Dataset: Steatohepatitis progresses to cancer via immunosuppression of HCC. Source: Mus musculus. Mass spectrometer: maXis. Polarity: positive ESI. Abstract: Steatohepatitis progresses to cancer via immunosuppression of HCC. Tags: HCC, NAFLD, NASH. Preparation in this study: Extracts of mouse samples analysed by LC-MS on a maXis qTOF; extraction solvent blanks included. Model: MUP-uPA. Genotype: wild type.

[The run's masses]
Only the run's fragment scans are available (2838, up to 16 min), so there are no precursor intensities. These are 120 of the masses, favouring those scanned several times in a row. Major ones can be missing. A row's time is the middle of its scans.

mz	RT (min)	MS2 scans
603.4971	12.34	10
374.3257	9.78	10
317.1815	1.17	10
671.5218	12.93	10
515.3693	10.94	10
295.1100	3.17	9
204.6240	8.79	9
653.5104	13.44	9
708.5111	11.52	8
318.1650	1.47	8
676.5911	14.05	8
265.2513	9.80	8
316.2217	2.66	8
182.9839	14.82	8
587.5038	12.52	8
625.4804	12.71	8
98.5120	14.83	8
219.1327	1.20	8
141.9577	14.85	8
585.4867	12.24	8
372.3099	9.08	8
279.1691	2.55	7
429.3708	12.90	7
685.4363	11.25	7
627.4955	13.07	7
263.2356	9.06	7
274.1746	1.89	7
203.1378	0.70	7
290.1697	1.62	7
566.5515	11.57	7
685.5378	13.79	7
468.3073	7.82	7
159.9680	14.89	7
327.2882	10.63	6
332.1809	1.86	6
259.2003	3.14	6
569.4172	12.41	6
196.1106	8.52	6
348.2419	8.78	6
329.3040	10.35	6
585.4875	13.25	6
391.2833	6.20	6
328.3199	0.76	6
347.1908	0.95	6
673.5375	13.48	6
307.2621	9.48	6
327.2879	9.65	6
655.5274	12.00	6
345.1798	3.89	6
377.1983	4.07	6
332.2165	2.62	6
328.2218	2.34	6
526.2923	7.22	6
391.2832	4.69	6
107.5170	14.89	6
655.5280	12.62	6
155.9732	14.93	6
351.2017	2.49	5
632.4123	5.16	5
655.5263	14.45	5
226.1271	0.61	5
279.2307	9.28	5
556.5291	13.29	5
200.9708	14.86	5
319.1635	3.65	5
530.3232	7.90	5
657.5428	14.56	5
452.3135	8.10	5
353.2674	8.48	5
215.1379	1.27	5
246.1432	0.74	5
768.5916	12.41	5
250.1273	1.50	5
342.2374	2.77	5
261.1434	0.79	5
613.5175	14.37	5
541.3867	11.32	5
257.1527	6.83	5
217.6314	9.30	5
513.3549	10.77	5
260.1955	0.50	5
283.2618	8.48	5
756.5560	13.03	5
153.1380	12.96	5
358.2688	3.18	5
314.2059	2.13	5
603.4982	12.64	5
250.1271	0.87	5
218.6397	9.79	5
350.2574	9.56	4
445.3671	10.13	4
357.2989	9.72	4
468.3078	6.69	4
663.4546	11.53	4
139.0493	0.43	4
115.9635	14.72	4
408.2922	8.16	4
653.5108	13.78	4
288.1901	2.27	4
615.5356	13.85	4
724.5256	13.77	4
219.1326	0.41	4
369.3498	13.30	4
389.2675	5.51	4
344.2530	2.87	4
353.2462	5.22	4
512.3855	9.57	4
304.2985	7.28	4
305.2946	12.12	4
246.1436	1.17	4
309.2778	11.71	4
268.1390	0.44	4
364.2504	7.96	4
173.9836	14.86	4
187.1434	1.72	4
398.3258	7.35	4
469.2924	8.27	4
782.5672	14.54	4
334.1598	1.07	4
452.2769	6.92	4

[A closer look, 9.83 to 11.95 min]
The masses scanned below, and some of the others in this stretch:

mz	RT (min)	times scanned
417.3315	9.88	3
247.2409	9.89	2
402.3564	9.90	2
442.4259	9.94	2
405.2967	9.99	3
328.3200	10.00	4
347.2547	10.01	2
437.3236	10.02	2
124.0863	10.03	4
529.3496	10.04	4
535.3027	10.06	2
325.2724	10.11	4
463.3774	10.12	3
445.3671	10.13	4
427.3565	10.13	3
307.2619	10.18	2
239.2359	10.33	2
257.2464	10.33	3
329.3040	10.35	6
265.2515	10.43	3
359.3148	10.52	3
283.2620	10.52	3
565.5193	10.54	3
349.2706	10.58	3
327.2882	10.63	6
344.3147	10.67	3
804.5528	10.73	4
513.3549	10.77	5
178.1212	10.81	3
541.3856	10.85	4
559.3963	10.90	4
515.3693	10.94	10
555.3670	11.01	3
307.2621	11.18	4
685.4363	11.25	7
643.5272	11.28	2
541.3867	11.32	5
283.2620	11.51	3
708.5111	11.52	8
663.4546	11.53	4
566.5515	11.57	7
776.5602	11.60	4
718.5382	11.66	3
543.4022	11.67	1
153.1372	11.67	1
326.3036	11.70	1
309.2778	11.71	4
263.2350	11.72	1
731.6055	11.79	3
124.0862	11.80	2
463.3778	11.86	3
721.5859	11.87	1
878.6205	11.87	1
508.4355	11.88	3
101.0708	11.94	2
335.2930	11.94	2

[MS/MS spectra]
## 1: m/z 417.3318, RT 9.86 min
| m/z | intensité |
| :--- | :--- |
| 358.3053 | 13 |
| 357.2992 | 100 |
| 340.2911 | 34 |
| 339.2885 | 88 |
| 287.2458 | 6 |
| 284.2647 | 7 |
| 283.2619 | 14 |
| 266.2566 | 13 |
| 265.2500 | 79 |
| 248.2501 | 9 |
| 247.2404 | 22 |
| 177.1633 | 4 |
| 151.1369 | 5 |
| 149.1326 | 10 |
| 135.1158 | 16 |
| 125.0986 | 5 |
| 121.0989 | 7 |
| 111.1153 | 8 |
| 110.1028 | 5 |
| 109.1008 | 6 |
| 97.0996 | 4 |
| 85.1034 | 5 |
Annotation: Best ion formula, uncertain: C27H45O3+. This scan alone may not settle the call. Estimated probability 0.60.
Peak formulas, by exact mass:
  97.0996 = C7H13+
  109.1008 = C8H13+
  111.1153 = C8H15+
  135.1158 = C10H15+
  149.1326 = C11H17+
  177.1633 = C13H21+
  247.2404 = C18H31+
  265.2500 = C18H33O+
  283.2619 = C18H35O2+
  339.2885 = C21H39O3+ (C6H6 lost)
Structure candidates for C27H44O3 [M+H]+, most likely first:
  Calcitriol, C=C1C(=CC=C2CCCC3(C)C2CCC3C(C)CCCC(C)(C)O)CC(O)CC1O (18%)
  Tacalcitol, C=C1C(=CC=C2CCCC3(C)C2CCC3C(C)CCC(O)C(C)C)CC(O)CC1O (7%)
  Secalciferol, C=C1CCC(O)CC1=CC=C1CCCC2(C)C1CCC2C(C)CCC(O)C(C)(C)O (4%)
  none of these (71%)

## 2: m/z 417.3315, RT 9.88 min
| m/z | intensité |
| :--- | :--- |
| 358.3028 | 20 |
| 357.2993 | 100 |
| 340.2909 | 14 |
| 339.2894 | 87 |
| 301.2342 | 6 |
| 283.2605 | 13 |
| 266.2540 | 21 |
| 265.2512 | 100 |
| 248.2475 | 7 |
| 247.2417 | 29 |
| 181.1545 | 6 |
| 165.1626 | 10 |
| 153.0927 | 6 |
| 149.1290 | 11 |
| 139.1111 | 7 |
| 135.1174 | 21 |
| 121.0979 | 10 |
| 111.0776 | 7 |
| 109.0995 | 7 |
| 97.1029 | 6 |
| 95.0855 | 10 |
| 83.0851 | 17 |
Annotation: Candidate ion formulas, none certain: C22H45N2O5+, score 0.33. By mass alone: 135.1174 C10H15+, 95.0855 C7H11+, 83.0851 C6H11+.

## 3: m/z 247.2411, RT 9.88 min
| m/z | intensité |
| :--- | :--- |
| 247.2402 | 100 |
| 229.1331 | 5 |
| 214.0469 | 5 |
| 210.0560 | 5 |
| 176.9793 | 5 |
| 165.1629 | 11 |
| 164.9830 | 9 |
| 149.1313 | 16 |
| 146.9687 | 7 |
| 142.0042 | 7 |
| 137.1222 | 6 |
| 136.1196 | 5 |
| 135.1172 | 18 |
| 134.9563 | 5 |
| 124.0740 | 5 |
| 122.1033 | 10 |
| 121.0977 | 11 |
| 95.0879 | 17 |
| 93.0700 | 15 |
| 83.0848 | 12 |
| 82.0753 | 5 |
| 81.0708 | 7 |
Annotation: Best ion formula, uncertain: C18H31+. May be an in-source fragment.

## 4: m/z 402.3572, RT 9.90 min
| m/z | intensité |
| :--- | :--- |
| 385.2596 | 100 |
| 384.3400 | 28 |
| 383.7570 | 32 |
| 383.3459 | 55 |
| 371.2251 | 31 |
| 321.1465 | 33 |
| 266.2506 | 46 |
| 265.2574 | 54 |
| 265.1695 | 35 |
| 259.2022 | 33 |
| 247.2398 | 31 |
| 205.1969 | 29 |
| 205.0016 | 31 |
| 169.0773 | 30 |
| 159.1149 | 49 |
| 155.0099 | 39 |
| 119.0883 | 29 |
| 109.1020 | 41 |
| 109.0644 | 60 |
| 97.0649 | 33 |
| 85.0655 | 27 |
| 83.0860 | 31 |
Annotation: By mass alone: 109.1020 C8H13+, 85.0655 C5H9O+, 83.0860 C6H11+.

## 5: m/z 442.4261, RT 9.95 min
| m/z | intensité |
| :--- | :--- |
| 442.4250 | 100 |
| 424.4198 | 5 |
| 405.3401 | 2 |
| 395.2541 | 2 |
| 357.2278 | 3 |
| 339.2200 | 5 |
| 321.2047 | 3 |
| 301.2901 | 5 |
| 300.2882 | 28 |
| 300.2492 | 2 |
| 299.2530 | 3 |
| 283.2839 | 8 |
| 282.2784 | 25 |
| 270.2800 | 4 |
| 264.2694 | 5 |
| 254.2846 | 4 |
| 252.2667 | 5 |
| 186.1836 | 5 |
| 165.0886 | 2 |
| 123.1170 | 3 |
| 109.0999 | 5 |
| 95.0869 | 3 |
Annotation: Best ion formula, uncertain: C27H56NO3+. This scan alone may not settle the call. Estimated probability 0.81.
Peak formulas, by exact mass:
  109.0999 = C8H13+
  123.1170 = C9H15+
  186.1836 = C11H24NO+
  252.2667 = C17H34N+
  254.2846 = C17H36N+
  270.2800 = C17H36NO+
  282.2784 = C18H36NO+
  300.2492 = C17H34NO3+
  300.2882 = C18H38NO2+
  442.4250 = C27H56NO3+ (precursor)

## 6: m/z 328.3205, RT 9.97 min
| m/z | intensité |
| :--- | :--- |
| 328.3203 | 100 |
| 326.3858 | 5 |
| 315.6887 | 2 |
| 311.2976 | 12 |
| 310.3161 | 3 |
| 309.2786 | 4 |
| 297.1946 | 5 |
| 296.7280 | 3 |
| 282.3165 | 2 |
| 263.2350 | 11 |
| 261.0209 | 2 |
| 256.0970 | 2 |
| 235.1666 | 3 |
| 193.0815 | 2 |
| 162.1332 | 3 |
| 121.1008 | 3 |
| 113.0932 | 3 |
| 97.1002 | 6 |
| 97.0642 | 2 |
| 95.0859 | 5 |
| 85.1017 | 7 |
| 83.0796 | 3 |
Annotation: Best ion formula, uncertain: C20H42NO2+.

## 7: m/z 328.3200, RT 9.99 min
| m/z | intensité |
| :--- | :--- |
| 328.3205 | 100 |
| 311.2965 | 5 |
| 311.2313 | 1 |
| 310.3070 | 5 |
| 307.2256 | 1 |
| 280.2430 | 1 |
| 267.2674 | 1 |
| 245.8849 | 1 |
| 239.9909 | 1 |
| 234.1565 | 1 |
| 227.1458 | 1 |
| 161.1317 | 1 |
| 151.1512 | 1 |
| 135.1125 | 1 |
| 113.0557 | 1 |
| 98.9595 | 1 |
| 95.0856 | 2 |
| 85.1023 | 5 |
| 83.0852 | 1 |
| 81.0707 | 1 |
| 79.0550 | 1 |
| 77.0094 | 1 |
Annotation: Tentatively NAE 18:0, CCCCCCCCCCCCCCCCCC(=O)NCCO or a related isomer (C20H41NO2, [M+H]+).

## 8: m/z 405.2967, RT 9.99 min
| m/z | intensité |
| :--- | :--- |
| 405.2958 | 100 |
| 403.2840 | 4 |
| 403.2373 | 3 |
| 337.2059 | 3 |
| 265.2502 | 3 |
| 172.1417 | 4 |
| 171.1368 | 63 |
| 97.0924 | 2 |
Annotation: Tentatively the lipid MG 20:2 (C23H42O4, [M+Na]+). Another ion of the same compound would help confirm this. Estimated probability 0.56.
Peak formulas, by exact mass:
  171.1368 = C10H19O2+
  405.2958 = C23H42NaO4+ (precursor)

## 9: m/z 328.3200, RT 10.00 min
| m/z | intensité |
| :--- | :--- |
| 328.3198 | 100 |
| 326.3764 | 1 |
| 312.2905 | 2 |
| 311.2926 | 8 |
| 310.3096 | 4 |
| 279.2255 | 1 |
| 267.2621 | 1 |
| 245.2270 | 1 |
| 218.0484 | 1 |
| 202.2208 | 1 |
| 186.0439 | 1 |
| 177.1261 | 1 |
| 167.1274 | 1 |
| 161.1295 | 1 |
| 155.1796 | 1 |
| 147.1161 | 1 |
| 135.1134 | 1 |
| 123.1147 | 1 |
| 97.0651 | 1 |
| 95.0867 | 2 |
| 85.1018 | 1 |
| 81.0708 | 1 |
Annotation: Tentatively NAE 18:0, CCCCCCCCCCCCCCCCCC(=O)NCCO or a related isomer (C20H41NO2, [M+H]+). Estimated probability 0.56.
Peak formulas, by exact mass:
  81.0708 = C6H9+
  85.1018 = C6H13+
  95.0867 = C7H11+
  97.0651 = C6H9O+
  147.1161 = C11H15+
  155.1796 = C11H23+
  310.3096 = C20H40NO+ (H2O lost)
  311.2926 = C20H39O2+ (NH3 lost)
  312.2905 = C19H38NO2+ (CH4 lost)
  328.3198 = C20H42NO2+ (precursor)

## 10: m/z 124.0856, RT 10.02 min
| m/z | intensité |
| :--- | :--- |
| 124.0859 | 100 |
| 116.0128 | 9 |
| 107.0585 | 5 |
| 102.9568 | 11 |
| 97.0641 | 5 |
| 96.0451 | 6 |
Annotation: Best ion formula, uncertain: C6H10N3+. This scan alone may not settle the call.

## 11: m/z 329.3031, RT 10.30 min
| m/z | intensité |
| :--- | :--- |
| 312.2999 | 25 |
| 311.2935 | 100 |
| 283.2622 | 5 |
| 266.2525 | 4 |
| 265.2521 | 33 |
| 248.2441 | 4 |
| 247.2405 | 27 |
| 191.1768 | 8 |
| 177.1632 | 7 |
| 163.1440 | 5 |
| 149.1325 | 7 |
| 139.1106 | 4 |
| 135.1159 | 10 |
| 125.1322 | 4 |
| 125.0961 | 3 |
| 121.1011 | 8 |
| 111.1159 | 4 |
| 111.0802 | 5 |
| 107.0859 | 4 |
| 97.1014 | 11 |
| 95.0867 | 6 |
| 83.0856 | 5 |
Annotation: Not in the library, but it fragments like MG 18:1 offset by -27.9949 = -CO. (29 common, 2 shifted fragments) So [M+H]+ of C20H40O3. The scaffold is a hypothesis.
Peak formulas, by exact mass:
  83.0856 = C6H11+
  97.1014 = C7H13+
  107.0859 = C8H11+
  111.0802 = C7H11O+
  111.1159 = C8H15+
  121.1011 = C9H13+
  125.0961 = C8H13O+
  125.1322 = C9H17+
  135.1159 = C10H15+
  139.1106 = C9H15O+
  149.1325 = C11H17+
  177.1632 = C13H21+
  247.2405 = C18H31+
  265.2521 = C18H33O+
  283.2622 = C18H35O2+ (C2H6O lost)
  311.2935 = C20H39O2+ (H2O lost)

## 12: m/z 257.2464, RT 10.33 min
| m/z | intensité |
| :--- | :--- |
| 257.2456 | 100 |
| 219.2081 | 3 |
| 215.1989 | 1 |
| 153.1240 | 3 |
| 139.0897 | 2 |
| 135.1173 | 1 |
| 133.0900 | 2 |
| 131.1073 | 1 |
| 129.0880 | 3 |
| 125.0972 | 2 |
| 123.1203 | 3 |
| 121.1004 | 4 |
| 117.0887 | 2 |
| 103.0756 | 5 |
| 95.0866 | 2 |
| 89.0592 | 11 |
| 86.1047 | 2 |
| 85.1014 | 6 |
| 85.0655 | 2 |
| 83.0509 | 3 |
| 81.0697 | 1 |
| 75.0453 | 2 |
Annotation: The ion is C16H33O2+. Estimated probability 0.99. Likely class: Fatty Acyls.
Peak formulas, by exact mass:
  75.0453 = C3H7O2+
  81.0697 = C6H9+
  85.0655 = C5H9O+
  85.1014 = C6H13+
  95.0866 = C7H11+
  103.0756 = C5H11O2+
  121.1004 = C9H13+
  131.1073 = C7H15O2+
  135.1173 = C10H15+
  215.1989 = C13H27O2+ (C3H6 lost)
  257.2456 = C16H33O2+ (precursor)
Structure candidates for C16H32O2 [M+H]+, most likely first:
  Methyl pentadecanoate, CCCCCCCCCCCCCCC(=O)OC (25%)
  Ethyl myristate, CCCCCCCCCCCCCC(=O)OCC (5%)
  9,13-dimethyltetradecanoic acid, CC(C)CCCC(C)CCCCCCCC(=O)O (3%)
  none of these (67%)

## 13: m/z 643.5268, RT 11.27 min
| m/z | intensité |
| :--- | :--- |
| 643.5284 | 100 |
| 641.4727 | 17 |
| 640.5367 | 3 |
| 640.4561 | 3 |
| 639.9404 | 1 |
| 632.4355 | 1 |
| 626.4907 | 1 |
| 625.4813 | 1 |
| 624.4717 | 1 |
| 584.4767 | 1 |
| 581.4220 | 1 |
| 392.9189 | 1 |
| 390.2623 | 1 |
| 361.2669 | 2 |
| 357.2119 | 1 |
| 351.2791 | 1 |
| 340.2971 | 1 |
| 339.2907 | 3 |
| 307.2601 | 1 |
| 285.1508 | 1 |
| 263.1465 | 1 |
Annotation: Best ion formula, uncertain: C41H71O5+.

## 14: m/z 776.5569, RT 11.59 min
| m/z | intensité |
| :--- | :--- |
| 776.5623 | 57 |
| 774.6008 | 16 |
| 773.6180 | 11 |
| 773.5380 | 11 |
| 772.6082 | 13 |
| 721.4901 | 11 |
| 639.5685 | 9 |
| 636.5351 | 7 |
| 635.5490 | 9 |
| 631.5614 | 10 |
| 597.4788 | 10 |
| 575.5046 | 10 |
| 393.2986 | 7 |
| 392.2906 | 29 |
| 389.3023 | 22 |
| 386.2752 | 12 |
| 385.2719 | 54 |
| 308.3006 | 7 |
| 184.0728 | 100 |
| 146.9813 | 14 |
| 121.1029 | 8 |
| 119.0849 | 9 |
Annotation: The ion is C45H79NO7P+. Estimated probability 0.98.
Peak formulas, by exact mass:
  119.0849 = C9H11+
  184.0728 = C5H15NO4P+
  389.3023 = C25H41O3+
  393.2986 = C24H41O4+
  575.5046 = C37H67O4+
  635.5490 = C40H76O3P+
  639.5685 = C43H75O3+
  776.5623 = C45H79NO7P+ (precursor)

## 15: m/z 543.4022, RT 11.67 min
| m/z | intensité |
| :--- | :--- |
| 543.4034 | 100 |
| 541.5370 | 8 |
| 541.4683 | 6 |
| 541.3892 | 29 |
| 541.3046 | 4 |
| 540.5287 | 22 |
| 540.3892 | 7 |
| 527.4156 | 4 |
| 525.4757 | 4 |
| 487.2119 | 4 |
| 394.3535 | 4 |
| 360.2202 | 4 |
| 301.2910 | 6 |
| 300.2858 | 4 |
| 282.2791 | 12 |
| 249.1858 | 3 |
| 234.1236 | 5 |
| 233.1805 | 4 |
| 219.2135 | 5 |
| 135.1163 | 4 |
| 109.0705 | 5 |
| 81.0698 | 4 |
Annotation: By mass alone: 135.1163 C10H15+, 81.0698 C6H9+.

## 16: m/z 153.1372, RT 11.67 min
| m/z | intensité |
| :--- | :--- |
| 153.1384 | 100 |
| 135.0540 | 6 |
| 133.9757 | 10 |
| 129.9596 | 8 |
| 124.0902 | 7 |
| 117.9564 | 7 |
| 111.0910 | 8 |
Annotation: Best ion formula, uncertain: C9H17N2+. This scan alone may not settle the call.

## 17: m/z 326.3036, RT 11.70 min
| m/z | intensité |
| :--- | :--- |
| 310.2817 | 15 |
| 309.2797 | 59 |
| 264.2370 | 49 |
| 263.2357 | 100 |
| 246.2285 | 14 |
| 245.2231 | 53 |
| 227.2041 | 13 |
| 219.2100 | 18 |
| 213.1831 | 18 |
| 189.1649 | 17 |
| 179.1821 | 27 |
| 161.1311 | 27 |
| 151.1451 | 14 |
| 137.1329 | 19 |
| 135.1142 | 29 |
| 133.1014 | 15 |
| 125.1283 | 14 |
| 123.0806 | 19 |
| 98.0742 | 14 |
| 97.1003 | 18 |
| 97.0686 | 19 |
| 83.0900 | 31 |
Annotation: The ion is C20H40NO2+. Much of the strong signal is not assigned to this ion.

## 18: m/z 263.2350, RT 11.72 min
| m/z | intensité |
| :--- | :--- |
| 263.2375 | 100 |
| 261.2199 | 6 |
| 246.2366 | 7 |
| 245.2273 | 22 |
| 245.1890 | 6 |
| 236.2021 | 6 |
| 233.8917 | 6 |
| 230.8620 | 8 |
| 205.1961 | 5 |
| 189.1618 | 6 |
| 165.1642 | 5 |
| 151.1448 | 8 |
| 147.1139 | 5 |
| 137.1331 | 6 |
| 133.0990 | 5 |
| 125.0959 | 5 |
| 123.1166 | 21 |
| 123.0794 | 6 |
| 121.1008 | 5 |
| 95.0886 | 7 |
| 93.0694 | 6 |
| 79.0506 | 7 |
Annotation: Best ion formula, uncertain: C18H31O+. Estimated probability 0.82.
Peak formulas, by exact mass:
  93.0694 = C7H9+
  121.1008 = C9H13+
  123.0794 = C8H11O+
  123.1166 = C9H15+
  125.0959 = C8H13O+
  137.1331 = C10H17+
  165.1642 = C12H21+ (C6H10O lost)
  189.1618 = C14H21+ (C4H10O lost)
  205.1961 = C15H25+ (C3H6O lost)
  245.2273 = C18H29+ (H2O lost)
  263.2375 = C18H31O+ (precursor)

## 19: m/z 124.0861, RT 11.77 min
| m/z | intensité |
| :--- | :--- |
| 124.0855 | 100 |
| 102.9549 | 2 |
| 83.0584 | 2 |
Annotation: The ion is C6H10N3+. This scan alone may not settle the call.

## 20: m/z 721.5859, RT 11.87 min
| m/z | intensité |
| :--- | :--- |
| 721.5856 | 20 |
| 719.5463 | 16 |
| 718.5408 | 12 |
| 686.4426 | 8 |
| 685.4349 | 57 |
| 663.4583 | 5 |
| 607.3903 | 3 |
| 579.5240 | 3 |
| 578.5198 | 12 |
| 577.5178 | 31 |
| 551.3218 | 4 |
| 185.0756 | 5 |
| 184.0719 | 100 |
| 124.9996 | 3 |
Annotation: Likely formula C39H81N2O7P ([M+H]+, ion C39H82N2O7P+). This scan alone may not settle the call. Estimated probability 0.79.
Peak formulas, by exact mass:
  184.0719 = C5H15NO4P+
  721.5856 = C39H82N2O7P+ (precursor)

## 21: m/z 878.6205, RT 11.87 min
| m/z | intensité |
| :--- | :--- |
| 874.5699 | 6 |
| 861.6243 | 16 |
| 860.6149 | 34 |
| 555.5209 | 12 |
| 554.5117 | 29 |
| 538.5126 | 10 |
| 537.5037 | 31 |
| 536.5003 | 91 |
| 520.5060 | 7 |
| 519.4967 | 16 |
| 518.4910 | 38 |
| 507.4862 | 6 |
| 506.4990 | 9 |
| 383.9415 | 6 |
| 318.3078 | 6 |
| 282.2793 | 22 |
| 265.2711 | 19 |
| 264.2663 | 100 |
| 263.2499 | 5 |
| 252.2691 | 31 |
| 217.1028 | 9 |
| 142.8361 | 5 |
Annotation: Tentatively the lipid Hex2Cer 34:1;O3 (C46H87NO14, [M+H]+). Estimated probability 0.85.
Peak formulas, by exact mass:
  252.2691 = C17H34N+
  264.2663 = C18H34N+
  282.2793 = C18H36NO+
  518.4910 = C34H64NO2+
  520.5060 = C34H66NO2+
  536.5003 = C34H66NO3+
  538.5126 = C34H68NO3+
  554.5117 = C34H68NO4+

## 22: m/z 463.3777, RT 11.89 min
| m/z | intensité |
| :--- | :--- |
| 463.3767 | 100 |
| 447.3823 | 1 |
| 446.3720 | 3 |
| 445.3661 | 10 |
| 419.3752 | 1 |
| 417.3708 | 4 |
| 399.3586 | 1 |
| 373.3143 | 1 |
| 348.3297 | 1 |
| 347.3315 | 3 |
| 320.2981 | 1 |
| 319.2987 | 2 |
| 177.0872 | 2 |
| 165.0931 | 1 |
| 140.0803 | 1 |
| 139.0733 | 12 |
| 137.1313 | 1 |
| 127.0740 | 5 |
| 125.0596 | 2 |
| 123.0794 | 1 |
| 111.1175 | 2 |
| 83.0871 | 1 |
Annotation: Likely formula C29H50O4 ([M+H]+, ion C29H51O4+). Estimated probability 0.85.
Peak formulas, by exact mass:
  111.1175 = C8H15+
  123.0794 = C8H11O+
  125.0596 = C7H9O2+
  127.0740 = C7H11O2+
  137.1313 = C10H17+
  139.0733 = C8H11O2+
  319.2987 = C22H39O+
  347.3315 = C24H43O+
  399.3586 = C28H47O+ (CH2O2 + H2O lost)
  417.3708 = C28H49O2+ (CH2O2 lost)
  445.3661 = C29H49O3+ (H2O lost)
  463.3767 = C29H51O4+ (precursor)
Structure candidates for C29H50O4 [M+H]+, most likely first:
  Alpha-Tocospiro A, CC(=O)C1(O)C(C)=C(C)C(=O)C12CCC(C)(CCCC(C)CCCC(C)CCCC(C)C)O2 (15%)
  CC(=O)C12OC(C)(CCCC(C)CCCC(C)CCCC(C)C)CCC1(O)C(=O)C(C)=C2C (9%)
  CC1=C(CCC(C)(O)CCCC(C)CCCC(C)CCCC(C)C)C(=O)C2(C)OC2(C)C1=O (5%)
  CC1=C(C)C(=O)C2(C)OC(C)(CCCC(C)CCCC(C)CCCC(C)C)CCC2(O)C1=O (4%)
  CC1=C(C)C(=O)C2(CCC(C)(O)CCCC(C)CCCC(C)CCCC(C)C)OC2(C)C1=O (4%)
  none of these (63%)

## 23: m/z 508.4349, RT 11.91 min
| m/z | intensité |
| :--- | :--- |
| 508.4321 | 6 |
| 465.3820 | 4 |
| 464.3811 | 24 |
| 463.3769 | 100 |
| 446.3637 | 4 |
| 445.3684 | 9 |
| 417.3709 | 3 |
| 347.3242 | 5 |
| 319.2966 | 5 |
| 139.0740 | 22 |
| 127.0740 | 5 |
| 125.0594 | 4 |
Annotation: Candidate ion formulas, none certain: C31H58NO4+, score 0.75. If C31H58NO4+: fragments: 463.3769 C29H51O4+, 445.3684 C29H49O3+, 319.2966 C22H39O+, 139.0740 C8H11O2+, 127.0740 C7H11O2+, 125.0594 C7H9O2+. Mass differences fit C2H7N to 463.3769.

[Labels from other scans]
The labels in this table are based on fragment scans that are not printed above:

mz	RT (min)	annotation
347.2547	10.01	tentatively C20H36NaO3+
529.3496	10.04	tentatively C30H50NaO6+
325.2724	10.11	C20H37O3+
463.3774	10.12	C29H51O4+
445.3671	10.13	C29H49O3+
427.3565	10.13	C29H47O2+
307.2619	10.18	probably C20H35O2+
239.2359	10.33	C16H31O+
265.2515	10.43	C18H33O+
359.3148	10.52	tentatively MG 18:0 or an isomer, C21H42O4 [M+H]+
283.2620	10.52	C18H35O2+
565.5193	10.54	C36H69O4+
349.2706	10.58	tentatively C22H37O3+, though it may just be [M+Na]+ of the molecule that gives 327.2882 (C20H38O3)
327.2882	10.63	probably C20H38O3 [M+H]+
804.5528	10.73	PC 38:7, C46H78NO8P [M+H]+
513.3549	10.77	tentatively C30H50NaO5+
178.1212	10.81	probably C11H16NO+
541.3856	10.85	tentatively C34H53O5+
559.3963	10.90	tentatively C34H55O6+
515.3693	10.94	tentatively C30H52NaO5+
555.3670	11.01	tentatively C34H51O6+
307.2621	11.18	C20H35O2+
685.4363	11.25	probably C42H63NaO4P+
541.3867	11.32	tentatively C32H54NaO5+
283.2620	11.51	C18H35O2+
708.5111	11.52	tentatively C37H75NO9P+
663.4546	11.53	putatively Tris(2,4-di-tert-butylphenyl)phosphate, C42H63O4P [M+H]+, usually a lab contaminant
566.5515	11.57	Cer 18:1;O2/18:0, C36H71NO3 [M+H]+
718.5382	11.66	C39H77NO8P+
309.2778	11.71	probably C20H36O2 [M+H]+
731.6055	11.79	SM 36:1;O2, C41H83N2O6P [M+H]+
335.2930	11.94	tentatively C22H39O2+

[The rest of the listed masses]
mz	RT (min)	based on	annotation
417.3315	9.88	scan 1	tentatively C27H45O3+
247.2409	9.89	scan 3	tentatively C18H31+
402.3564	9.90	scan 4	unknown
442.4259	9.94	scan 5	tentatively C27H56NO3+
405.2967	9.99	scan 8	tentatively MG 20:2, C23H42O4 [M+Na]+
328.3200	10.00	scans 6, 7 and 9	tentatively NAE 18:0 or an isomer, C20H41NO2 [M+H]+
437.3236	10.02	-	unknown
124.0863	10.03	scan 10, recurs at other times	tentatively C6H10N3+ (perhaps background, or a peak's tail)
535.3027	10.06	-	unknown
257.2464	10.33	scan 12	C16H33O2+
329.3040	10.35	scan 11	probably C20H40O3 [M+H]+
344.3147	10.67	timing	probably [M+NH4]+ of the molecule that gives 327.2882 (C20H38O3)
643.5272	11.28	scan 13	tentatively C41H71O5+
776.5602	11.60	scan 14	C45H79NO7P+
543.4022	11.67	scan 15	unknown
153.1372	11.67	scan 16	tentatively C9H17N2+
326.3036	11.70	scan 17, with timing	probably [M+NH4]+ of the molecule that gives 309.2778 (C20H36O2)
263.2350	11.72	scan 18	tentatively C18H31O+
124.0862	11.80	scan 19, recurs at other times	probably C6H10N3+ (perhaps background, or a peak's tail)
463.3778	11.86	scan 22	probably C29H50O4 [M+H]+
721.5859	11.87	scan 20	probably C39H81N2O7P [M+H]+
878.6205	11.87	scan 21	tentatively Hex2Cer 34:1;O3, C46H87NO14 [M+H]+
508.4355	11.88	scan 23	unknown
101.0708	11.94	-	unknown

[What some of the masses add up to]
- At 10.63 min, 2 masses probably come from one molecule, C20H38O3: 327.2882 [M+H]+ and 344.3147 [M+NH4]+.
- At 11.71 min, 2 masses probably come from one molecule, C20H36O2: 309.2778 [M+H]+ and 326.3036 [M+NH4]+.